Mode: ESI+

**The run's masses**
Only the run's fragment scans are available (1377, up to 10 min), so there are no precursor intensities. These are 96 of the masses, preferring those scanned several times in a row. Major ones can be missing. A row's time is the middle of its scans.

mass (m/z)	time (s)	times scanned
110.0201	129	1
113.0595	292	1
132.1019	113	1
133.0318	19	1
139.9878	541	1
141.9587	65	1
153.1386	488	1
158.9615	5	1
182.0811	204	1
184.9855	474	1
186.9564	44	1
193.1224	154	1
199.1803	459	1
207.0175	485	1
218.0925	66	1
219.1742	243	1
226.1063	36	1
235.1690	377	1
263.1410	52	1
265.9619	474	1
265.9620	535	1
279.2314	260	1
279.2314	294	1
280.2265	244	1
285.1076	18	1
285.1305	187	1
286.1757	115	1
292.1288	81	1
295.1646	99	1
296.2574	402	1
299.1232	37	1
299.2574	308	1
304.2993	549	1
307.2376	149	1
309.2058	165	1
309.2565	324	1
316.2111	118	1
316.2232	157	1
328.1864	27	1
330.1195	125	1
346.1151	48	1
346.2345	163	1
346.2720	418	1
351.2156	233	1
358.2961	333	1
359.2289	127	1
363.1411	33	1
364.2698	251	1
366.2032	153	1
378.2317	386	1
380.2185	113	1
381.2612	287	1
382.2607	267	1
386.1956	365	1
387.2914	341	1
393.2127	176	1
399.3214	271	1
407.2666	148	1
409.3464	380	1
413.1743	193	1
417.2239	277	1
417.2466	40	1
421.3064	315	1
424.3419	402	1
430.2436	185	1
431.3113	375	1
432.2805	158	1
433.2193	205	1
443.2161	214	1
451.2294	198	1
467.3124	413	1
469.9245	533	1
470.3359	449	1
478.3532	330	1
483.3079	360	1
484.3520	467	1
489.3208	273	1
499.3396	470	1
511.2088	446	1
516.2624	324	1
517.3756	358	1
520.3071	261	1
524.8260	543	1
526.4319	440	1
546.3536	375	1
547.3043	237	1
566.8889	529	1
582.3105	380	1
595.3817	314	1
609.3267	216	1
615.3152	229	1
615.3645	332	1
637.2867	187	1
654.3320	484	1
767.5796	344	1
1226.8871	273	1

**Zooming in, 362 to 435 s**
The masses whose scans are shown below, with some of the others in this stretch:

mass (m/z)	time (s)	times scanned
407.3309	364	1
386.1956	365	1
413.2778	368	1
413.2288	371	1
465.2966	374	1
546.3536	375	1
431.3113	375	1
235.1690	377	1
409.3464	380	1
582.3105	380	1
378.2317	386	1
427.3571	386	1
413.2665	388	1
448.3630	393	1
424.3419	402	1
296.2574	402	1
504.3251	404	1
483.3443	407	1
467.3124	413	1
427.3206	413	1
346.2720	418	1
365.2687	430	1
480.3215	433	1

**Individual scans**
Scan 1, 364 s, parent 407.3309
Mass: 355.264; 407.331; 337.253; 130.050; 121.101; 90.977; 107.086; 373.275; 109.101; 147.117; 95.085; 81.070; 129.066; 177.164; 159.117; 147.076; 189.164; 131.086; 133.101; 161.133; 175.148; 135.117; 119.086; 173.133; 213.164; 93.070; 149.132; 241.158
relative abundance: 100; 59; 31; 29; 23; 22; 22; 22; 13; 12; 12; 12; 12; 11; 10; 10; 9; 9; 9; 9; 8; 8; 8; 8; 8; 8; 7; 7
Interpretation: Ion formula probably C29H43O+. Another ion of the same compound would help confirm this.

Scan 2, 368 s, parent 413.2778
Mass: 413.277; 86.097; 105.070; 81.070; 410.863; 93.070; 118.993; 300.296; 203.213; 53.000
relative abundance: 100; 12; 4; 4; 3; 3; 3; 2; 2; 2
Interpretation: C23H38N2NaO3+; most likely C23H38N2O3 as [M+Na]+. No structure assigned. Class: Carboxylic acids and derivatives. Another ion of the same compound would help confirm this.
Peak formulas, by exact mass: 413.277 C23H38N2NaO3+ precursor | 203.213 C11H27N2O+ | 105.070 C8H9+ | 93.070 C7H9+ | 86.097 C5H12N+ | 81.070 C6H9+ | 53.000 CH2NaO+

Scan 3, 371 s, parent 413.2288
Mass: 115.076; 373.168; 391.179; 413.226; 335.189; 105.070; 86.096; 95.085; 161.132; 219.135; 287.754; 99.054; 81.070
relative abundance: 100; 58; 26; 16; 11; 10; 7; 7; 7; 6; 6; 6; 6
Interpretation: C18H38O8P+; most likely C18H37O8P as [M+H]+. No structure assigned. Another ion of the same compound would help confirm this.
Peak formulas, by exact mass: 413.226 C18H38O8P+ precursor | 161.132 C12H17+ | 115.076 C6H11O2+ | 105.070 C8H9+ | 95.085 C7H11+ | 81.070 C6H9+

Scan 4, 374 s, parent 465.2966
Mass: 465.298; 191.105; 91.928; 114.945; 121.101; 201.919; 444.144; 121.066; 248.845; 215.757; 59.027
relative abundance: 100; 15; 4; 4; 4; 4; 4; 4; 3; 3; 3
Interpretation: Low-mass fragments fit 121.101 C9H13+, 121.066 C8H9O+. Formula: undetermined. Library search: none.

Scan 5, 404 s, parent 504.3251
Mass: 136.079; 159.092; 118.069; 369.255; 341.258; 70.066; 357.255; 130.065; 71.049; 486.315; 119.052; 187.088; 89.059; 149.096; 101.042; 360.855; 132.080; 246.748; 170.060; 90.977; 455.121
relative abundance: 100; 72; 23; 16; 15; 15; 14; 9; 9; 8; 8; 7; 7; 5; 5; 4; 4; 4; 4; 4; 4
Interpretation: Low-mass fragments fit 159.092 C10H11N2+, 130.065 C9H8N+, 89.059 C4H9O2+, 71.049 C4H7O+, 70.066 C4H8N+. Formula: undetermined. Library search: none.

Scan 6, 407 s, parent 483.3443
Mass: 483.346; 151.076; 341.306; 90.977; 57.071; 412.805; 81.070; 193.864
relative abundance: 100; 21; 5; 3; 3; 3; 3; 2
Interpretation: Low-mass fragments fit 81.070 C6H9+, 57.071 C4H9+. Formula candidates: C24H52O7P+, score 0.34; C31H47O4+, score 0.13. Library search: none.

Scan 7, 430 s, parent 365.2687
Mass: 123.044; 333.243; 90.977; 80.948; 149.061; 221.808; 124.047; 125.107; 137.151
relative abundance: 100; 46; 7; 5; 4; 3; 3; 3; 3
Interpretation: C22H37O4+; most likely C22H36O4 as [M+H]+. No structure assigned. A better scan would help confirm this.
Peak formulas, by exact mass: 333.243 C21H33O3+ (loss of CH4O) | 123.044 C7H7O2+

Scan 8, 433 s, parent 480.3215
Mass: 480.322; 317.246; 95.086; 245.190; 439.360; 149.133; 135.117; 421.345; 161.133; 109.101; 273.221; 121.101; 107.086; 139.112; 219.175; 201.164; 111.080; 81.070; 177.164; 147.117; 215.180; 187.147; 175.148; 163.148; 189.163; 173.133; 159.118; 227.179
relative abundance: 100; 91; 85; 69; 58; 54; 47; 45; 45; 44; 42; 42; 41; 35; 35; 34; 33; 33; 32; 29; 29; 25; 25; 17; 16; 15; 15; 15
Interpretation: Ion formula probably C29H42N3O3+.
Peak formulas, by exact mass: 480.322 C29H42N3O3+ precursor | 273.221 C19H29O+ | 245.190 C17H25O+ | 227.179 C17H23+ | 219.175 C15H23O+ | 215.180 C16H23+ | 201.164 C15H21+ | 189.163 C14H21+ | 187.147 C14H19+ | 177.164 C13H21+ | 175.148 C13H19+ | 173.133 C13H17+ | 163.148 C12H19+ | 161.133 C12H17+ | 159.118 C12H15+ | 149.133 C11H17+ | 147.117 C11H15+ | 139.112 C9H15O+ | 135.117 C10H15+ | 121.101 C9H13+ | 111.080 C7H11O+ | 109.101 C8H13+ | 107.086 C8H11+ | 95.086 C7H11+ | 81.070 C6H9+

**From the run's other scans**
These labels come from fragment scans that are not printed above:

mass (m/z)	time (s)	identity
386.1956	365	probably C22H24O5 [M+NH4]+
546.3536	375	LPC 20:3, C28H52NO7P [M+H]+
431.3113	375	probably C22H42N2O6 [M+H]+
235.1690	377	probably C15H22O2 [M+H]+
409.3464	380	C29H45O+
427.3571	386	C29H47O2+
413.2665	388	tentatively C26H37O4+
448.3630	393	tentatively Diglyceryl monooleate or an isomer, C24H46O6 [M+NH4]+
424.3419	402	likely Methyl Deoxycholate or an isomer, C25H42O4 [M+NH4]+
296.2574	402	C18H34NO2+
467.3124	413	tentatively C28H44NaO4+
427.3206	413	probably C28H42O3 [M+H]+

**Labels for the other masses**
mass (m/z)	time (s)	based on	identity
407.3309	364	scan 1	tentatively C29H43O+
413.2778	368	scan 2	probably C23H38N2O3 [M+Na]+
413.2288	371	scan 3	probably C18H37O8P [M+H]+
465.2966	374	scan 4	unknown
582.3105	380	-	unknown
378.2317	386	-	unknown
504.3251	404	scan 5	unknown
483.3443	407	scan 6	unknown
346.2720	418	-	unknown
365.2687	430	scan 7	probably C22H36O4 [M+H]+
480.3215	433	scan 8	tentatively C29H42N3O3+